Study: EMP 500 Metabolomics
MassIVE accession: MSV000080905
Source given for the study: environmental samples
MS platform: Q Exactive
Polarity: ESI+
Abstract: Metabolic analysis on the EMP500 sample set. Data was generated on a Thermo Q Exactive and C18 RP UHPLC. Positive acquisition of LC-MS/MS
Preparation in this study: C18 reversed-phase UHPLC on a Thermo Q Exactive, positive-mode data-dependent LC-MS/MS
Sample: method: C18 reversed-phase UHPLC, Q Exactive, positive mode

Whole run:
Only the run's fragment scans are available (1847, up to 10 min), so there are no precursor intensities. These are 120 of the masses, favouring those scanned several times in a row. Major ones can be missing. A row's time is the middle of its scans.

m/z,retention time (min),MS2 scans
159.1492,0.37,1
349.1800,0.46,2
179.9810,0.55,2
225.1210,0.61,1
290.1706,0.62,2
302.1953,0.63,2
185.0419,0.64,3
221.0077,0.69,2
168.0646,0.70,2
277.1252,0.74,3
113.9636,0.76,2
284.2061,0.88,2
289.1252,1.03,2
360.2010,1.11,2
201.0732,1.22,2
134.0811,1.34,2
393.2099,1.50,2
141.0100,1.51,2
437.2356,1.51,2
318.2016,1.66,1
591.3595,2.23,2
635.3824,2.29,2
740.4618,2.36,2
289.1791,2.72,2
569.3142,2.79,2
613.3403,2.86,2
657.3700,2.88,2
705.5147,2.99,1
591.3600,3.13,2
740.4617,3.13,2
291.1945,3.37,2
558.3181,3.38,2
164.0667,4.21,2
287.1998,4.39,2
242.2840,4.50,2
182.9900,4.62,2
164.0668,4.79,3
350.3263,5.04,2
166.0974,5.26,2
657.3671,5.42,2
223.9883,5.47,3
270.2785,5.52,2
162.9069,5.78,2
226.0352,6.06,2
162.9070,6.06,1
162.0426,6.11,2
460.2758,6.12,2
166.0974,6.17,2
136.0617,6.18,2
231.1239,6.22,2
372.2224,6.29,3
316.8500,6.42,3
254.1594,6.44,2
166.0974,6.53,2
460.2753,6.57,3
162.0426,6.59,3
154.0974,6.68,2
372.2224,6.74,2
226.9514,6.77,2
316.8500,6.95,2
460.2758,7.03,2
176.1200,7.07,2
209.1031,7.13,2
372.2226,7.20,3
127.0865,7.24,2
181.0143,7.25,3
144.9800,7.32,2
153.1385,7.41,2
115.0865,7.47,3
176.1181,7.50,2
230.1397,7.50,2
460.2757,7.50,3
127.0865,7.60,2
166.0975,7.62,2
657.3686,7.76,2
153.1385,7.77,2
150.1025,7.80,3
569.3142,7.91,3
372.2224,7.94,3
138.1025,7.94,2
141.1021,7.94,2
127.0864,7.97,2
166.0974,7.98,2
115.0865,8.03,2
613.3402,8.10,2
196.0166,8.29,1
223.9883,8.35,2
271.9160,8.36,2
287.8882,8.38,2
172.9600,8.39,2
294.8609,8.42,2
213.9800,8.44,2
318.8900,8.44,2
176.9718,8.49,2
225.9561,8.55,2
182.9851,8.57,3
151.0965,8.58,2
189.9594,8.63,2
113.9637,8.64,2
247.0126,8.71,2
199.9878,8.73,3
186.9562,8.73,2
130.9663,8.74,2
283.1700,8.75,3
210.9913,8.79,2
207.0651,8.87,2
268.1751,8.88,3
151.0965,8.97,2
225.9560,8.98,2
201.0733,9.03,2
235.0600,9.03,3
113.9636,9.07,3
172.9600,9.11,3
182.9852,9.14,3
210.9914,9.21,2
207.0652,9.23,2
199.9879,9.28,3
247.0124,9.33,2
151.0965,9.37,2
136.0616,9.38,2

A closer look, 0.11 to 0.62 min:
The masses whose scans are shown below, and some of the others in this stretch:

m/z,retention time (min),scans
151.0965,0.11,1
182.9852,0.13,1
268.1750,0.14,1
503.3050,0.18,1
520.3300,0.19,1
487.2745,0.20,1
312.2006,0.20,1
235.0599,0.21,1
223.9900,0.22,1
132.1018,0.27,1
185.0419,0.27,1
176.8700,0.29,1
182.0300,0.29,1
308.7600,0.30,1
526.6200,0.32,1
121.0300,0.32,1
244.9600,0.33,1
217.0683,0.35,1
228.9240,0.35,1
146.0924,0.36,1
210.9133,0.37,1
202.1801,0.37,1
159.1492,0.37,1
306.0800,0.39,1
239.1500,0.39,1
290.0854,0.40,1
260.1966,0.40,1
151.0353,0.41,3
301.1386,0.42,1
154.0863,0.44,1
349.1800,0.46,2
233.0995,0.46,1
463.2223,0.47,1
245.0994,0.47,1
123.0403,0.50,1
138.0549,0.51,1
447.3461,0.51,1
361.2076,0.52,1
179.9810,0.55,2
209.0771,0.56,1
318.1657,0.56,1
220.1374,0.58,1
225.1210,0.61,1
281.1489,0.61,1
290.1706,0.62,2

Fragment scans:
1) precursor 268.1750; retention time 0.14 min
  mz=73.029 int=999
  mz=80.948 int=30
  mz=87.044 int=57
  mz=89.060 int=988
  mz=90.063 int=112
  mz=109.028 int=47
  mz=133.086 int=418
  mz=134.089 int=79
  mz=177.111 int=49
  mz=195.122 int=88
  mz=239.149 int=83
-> Likely formula C11H22O6 ([M+NH4]+, ion C11H26NO6+). (p = 0.98).
Structure candidates for C11H22O6 [M+NH4]+, most likely first:
- CCOCCOCCOCCOCCOC=O (in silico): 10%
- 3-[2-[2-[2-(2-hydroxyethoxy)ethoxy]ethoxy]ethoxy]propanal, O=CCCOCCOCCOCCOCCO: 9%
- 2-[2-[2-[2-(oxiran-2-ylmethoxy)ethoxy]ethoxy]ethoxy]ethanol, OCCOCCOCCOCCOCC1CO1: 4%
- none of these: 77%
Fragment ions:
- 73.029 = C3H5O2+
- 87.044 = C4H7O2+
- 89.060 = C4H9O2+
- 109.028 = C6H5O2+
- 177.111 = C8H17O4+ (C3H9NO2 lost)
- 195.122 = C8H19O5+ (C3H7NO lost)
- 239.149 = C10H23O6+ (CH3N lost)

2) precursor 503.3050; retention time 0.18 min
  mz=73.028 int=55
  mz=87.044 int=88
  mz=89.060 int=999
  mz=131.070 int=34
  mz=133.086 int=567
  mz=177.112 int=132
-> [M+H]+ of undecaethylene glycol (C22H46O12); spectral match. C(COCCOCCOCCOCCOCCOCCOCCOCCOCCO)OCCO. Belongs to Organooxygen compounds.
Fragment ions:
- 87.044 = C4H7O2+
- 89.060 = C4H9O2+ (*CCOCCO)
- 131.070 = C6H11O3+
- 177.112 = C8H17O4+ (*CCOCCOCCOCCO)

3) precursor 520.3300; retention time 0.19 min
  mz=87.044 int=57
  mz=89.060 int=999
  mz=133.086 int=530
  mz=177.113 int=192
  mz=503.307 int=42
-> Neutral formula C22H46O12 ([M+NH4]+); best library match undecaethylene glycol, SMILES OCCOCCOCCOCCOCCOCCOCCOCCOCCOCCOCCO. (Organic oxygen compounds / Organooxygen compounds).
Fragment ions:
- 87.044 = C4H7O2+
- 89.060 = C4H9O2+ (*CCOCCO)
- 177.113 = C8H17O4+ (*CCOCCOCCOCCO)
- 503.307 = C22H47O12+ (NH3 lost)

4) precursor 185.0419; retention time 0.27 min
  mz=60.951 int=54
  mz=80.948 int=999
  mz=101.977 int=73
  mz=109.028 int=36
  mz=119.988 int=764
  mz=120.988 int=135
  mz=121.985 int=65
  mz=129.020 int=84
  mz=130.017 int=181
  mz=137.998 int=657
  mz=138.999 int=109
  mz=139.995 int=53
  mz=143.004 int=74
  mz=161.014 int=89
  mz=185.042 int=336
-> Best ion formula, uncertain: C6H10NaO5+. A better scan would help confirm this. Much of the strong signal is not assigned to this ion.

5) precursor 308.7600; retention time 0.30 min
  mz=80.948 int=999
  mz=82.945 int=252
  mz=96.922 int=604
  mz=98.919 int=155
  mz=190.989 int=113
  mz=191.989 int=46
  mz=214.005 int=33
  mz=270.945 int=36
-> Reads as inorganic or metal-containing ion. (p = 0.80)

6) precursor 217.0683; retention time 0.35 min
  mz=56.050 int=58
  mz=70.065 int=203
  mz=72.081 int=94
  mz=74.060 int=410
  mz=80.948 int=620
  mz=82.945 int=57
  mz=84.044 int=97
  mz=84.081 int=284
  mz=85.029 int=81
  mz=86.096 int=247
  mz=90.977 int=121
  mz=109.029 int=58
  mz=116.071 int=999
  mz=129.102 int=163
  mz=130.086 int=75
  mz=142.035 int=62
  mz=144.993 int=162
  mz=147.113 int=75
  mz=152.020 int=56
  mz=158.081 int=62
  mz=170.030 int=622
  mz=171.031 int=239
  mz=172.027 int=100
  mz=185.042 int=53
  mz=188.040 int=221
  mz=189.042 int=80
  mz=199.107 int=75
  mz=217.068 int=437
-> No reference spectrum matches. No confident formula. Fragments with one fitting formula: 84.044 C4H6NO+, 74.060 C3H8NO+, 70.065 C4H8N+, 56.050 C3H6N+. Often a marker: 70.065 (proline immonium); isomers are possible.

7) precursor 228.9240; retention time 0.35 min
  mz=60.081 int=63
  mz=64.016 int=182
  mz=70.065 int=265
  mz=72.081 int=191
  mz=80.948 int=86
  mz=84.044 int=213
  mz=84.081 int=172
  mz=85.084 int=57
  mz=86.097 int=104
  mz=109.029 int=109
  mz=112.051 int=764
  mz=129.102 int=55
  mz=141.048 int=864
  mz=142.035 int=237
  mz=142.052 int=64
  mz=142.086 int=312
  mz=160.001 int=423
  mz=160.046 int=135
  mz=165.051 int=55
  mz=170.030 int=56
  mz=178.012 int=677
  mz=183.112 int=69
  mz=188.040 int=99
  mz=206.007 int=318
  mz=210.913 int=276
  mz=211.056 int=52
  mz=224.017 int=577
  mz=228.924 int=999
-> Reads as inorganic or metal-containing ion. A better scan would help confirm this. (p = 0.78)

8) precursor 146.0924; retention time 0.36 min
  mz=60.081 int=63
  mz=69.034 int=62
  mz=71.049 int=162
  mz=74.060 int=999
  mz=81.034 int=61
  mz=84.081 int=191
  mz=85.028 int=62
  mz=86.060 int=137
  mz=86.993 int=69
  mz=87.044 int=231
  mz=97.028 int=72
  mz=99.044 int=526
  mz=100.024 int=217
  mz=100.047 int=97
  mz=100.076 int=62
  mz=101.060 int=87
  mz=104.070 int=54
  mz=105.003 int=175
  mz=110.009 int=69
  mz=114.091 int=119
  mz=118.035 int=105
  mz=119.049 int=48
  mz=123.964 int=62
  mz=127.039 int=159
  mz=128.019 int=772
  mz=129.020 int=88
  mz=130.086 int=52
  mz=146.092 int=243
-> Likely formula C5H11N3O2 ([M+H]+, ion C5H12N3O2+).

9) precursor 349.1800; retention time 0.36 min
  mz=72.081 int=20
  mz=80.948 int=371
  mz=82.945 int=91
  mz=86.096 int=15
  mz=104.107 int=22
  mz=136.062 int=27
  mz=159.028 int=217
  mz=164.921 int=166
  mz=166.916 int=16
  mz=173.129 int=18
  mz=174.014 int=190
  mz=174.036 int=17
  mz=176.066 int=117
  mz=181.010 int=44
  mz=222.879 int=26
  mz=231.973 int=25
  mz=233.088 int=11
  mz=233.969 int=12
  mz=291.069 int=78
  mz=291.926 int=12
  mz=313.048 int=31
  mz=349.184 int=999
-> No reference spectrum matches. No confident formula. Fragments with one fitting formula: 136.062 C5H6N5+, 104.107 C5H14NO+, 72.081 C4H10N+.

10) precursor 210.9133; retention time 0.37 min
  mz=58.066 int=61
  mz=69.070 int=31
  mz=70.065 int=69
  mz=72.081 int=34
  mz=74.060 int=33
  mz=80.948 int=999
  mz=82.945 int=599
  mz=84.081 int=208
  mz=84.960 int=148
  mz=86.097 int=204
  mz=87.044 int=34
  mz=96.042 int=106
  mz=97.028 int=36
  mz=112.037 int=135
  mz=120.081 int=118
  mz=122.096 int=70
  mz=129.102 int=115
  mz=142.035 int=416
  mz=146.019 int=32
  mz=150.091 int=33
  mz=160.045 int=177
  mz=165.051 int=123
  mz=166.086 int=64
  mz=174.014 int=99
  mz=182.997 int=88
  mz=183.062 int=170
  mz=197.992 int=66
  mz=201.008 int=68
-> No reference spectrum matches. No confident formula.

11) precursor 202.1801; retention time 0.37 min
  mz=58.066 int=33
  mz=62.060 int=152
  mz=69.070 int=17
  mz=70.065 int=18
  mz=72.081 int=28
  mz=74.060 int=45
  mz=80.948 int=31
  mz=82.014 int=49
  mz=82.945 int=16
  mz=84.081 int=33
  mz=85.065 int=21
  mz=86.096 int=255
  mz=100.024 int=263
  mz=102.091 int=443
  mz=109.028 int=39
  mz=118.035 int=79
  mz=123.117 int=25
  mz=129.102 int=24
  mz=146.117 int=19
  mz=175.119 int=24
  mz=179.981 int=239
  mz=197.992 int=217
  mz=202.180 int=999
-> Tentatively 4-Hydroxy-1-(2-hydroxyethyl)-2,2,6,6-tetramethylpiperidine, CC1(C)CC(O)CC(C)(C)N1CCO or a related isomer (C11H23NO2, [M+H]+). (p = 0.60).
Structure candidates for C11H23NO2 [M+H]+, most likely first:
- 4-Hydroxy-1-(2-hydroxyethyl)-2,2,6,6-tetramethylpiperidine, CC1(C)CC(O)CC(C)(C)N1CCO: 47%
- 1-(2-hydroxyethyl)-2,2,5,5-tetramethylpiperidin-4-ol, CC1(C)CN(CCO)C(C)(C)CC1O: 7%
- 1-hydroxy-2,2,6-trimethyl-6-propylpiperidin-4-ol, CCCC1(C)CC(O)CC(C)(C)N1O: 6%
- 1-(methoxymethyl)-2,2,6,6-tetramethylpiperidin-4-ol, COCN1C(C)(C)CC(O)CC1(C)C: 4%
- 1-(2-hydroxyethyl)-2,2,5,6-tetramethylpiperidin-4-ol, CC1C(O)CC(C)(C)N(CCO)C1C: 4%
- none of these: 32%
Fragment ions:
- 58.066 = C3H8N+
- 62.060 = C2H8NO+
- 72.081 = C4H10N+
- 74.060 = C3H8NO+
- 84.081 = C5H10N+
- 85.065 = C5H9O+
- 86.096 = C5H12N+
- 102.091 = C5H12NO+
- 123.117 = C9H15+
- 146.117 = C7H16NO2+ (C4H8 lost)
- 202.180 = C11H24NO2+ (precursor)

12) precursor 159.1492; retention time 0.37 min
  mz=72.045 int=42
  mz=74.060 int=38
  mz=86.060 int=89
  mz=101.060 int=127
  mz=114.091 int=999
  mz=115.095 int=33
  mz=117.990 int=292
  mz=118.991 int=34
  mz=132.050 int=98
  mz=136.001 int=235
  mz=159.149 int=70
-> Likely formula C8H18N2O ([M+H]+, ion C8H19N2O+). (p = 0.89).
Fragment ions:
- 72.045 = C3H6NO+ (C5H13N lost)
- 86.060 = C4H8NO+ (C4H11N lost)
- 114.091 = C6H12NO+ (C2H7N lost)
- 159.149 = C8H19N2O+ (precursor)

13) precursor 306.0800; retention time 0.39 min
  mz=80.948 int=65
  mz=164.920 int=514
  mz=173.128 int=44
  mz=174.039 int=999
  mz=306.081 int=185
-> Ion formula C10H13N5NaO5+; adduct and structure open. Another ion of the same compound would help confirm this. (p = 0.93).
Fragment ions:
- 174.039 = C5H5N5NaO+
- 306.081 = C10H13N5NaO5+ (precursor)

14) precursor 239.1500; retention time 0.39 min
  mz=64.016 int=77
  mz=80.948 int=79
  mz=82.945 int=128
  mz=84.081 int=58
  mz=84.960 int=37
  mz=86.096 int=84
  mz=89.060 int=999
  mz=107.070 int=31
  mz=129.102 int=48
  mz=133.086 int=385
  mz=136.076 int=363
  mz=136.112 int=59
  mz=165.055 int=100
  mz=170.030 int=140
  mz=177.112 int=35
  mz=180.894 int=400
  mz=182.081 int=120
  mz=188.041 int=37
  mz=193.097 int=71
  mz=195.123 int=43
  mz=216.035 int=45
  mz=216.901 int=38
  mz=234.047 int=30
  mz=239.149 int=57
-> Best ion formula, uncertain: C10H23O6+. A better scan would help confirm this. (p = 0.70).
Structure candidates for C10H22O6 [M+H]+, most likely first:
- pentaethylene glycol, OCCOCCOCCOCCOCCO: 27%
- none of these: 73%
Fragment ions:
- 89.060 = C4H9O2+
- 195.123 = C8H19O5+ (C2H4O lost)
- 239.149 = C10H23O6+ (precursor)

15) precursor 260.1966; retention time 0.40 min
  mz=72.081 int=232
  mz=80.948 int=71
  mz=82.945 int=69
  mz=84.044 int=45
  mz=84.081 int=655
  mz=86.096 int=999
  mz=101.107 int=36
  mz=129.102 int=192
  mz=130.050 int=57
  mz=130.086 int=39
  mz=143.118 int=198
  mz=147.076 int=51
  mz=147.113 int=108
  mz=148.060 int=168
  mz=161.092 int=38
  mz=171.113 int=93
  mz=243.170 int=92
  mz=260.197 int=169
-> Likely formula C12H25N3O3 ([M+H]+, ion C12H26N3O3+). (p = 0.97). Class: Carboxylic acids and derivatives.
Structure candidates for C12H25N3O3 [M+H]+, most likely first:
- isoleucyl-lysine, CCC(C)C(N)C(=O)NC(CCCCN)C(=O)O: 17%
- leucyllysine, CC(C)CC(N)C(=O)NC(CCCCN)C(=O)O: 10%
- H-Lys-Leu-OH, CC(C)CC(NC(=O)C(N)CCCCN)C(=O)O: 4%
- Lysyl-Isoleucine, CCC(C)C(NC(=O)C(N)CCCCN)C(=O)O: 4%
- none of these: 65%
Fragment ions:
- 72.081 = C4H10N+
- 84.044 = C4H6NO+
- 84.081 = C5H10N+
- 86.096 = C5H12N+
- 129.102 = C6H13N2O+
- 130.050 = C5H8NO3+
- 143.118 = C7H15N2O+
- 147.076 = C5H11N2O3+
- 147.113 = C6H15N2O2+
- 171.113 = C8H15N2O2+ (C4H11NO lost)
- 243.170 = C12H23N2O3+ (NH3 lost)
- 260.197 = C12H26N3O3+ (precursor)

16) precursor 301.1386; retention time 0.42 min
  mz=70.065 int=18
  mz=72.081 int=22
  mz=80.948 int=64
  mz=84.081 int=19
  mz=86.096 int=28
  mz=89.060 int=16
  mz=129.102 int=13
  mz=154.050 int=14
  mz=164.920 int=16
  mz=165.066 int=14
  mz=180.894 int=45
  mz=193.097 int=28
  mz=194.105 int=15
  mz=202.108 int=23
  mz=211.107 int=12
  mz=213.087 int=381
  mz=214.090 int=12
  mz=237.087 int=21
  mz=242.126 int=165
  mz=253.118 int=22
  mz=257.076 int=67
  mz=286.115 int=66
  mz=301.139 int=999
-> Likely formula C13H20N2O6 ([M+H]+, ion C13H21N2O6+). (p = 0.94). Class: Carboxylic acids and derivatives.
Structure candidates for C13H20N2O6 [M+H]+, most likely first:
- COC1=C(NC=CCO)CC(O)(CO)CC1=NCC(=O)O (in silico): 8%
- CC=CNC1=C(OC)C(=NCC(=O)O)C(O)C(O)(CO)C1 (in silico): 3%
- none of these: 89%
Fragment ions:
- 70.065 = C4H8N+
- 72.081 = C4H10N+
- 84.081 = C5H10N+
- 86.096 = C5H12N+
- 89.060 = C4H9O2+
- 193.097 = C10H13N2O2+
- 202.108 = C9H16NO4+ (C4H5NO2 lost)
- 213.087 = C9H13N2O4+ (C4H8O2 lost)
- 237.087 = C11H13N2O4+
- 242.126 = C11H18N2O4+•
- 253.118 = C12H17N2O4+ (CH4O2 lost)
- 257.076 = C10H13N2O6+ (C3H8 lost)
- 286.115 = C12H18N2O6+•
- 301.139 = C13H21N2O6+ (precursor)

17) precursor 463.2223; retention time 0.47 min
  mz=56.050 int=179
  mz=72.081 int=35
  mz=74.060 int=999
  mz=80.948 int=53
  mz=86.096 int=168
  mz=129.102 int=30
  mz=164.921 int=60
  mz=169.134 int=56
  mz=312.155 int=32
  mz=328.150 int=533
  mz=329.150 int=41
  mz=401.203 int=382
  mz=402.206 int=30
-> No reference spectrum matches. Candidate ion formulas, none certain: C19H35N4O7S+ 0.10. Fragments with one fitting formula: 169.134 C9H17N2O+, 86.096 C5H12N+, 74.060 C3H8NO+, 56.050 C3H6N+. Often a marker: 86.096 (leucine or isoleucine immonium); isomers are possible.

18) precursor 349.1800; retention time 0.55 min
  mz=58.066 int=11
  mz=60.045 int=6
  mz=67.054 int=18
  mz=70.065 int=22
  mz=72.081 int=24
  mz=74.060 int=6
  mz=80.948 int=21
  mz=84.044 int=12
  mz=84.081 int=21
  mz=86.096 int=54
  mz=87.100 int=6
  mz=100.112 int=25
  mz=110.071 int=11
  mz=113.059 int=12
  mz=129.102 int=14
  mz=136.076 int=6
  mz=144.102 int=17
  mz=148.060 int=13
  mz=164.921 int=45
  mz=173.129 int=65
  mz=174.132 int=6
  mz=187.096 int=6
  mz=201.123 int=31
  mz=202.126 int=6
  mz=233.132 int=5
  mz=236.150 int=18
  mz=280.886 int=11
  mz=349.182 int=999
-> Best ion formula, uncertain: C14H26N3O7+. What was isolated is the M+1 isotope of that ion. (p = 0.68)

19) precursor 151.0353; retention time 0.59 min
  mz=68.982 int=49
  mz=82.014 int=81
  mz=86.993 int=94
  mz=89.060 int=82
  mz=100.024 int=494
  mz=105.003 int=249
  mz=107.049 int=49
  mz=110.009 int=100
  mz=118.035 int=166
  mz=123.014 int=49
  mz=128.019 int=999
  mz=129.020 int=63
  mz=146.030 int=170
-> Probably not a sample metabolite as such: magnesium adduct ion, MgC5H7N2O2+. (p = 0.79)

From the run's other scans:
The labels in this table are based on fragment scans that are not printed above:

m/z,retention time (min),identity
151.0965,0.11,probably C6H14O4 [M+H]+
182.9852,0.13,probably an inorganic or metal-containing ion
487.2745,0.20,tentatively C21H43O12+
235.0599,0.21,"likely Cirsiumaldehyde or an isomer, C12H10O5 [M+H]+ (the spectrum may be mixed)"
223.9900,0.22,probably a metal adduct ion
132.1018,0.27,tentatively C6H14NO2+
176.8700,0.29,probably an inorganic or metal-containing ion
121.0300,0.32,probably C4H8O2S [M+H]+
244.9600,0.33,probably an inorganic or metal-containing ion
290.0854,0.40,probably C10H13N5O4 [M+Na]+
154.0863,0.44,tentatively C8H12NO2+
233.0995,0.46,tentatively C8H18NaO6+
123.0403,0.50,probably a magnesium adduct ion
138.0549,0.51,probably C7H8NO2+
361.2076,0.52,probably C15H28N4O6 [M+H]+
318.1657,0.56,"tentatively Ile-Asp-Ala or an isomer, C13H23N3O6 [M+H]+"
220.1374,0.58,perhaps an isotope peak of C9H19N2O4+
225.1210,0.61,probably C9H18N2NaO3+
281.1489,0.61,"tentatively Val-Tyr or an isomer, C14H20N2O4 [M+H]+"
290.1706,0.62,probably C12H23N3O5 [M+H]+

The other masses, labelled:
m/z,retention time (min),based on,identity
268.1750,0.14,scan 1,probably C11H22O6 [M+NH4]+
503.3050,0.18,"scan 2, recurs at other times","putatively undecaethylene glycol, C22H46O12 [M+H]+, usually a lab contaminant (perhaps background, or a peak's tail)"
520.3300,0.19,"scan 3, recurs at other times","putatively undecaethylene glycol, C22H46O12 [M+NH4]+, usually a lab contaminant (perhaps background, or a peak's tail)"
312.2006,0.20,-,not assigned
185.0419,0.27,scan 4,tentatively C6H10NaO5+ (the spectrum may be mixed)
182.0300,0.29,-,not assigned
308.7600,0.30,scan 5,probably an inorganic or metal-containing ion
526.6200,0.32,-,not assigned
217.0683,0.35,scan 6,not assigned
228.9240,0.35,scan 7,probably an inorganic or metal-containing ion
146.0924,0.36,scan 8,probably C5H11N3O2 [M+H]+
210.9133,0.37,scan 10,not assigned
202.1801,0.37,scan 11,"tentatively 4-Hydroxy-1-(2-hydroxyethyl)-2,2,6,6-tetramethylpiperidine or an isomer, C11H23NO2 [M+H]+, usually a lab contaminant"
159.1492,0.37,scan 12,probably C8H18N2O [M+H]+
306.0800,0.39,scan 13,probably C10H13N5NaO5+
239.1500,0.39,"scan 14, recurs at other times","tentatively C10H23O6+ (perhaps background, or a peak's tail)"
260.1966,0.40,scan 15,probably C12H25N3O3 [M+H]+
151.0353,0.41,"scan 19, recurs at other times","probably a magnesium adduct ion (perhaps background, or a peak's tail)"
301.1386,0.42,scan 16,probably C13H20N2O6 [M+H]+
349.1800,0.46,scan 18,perhaps an isotope peak of C14H26N3O7+
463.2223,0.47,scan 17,not assigned
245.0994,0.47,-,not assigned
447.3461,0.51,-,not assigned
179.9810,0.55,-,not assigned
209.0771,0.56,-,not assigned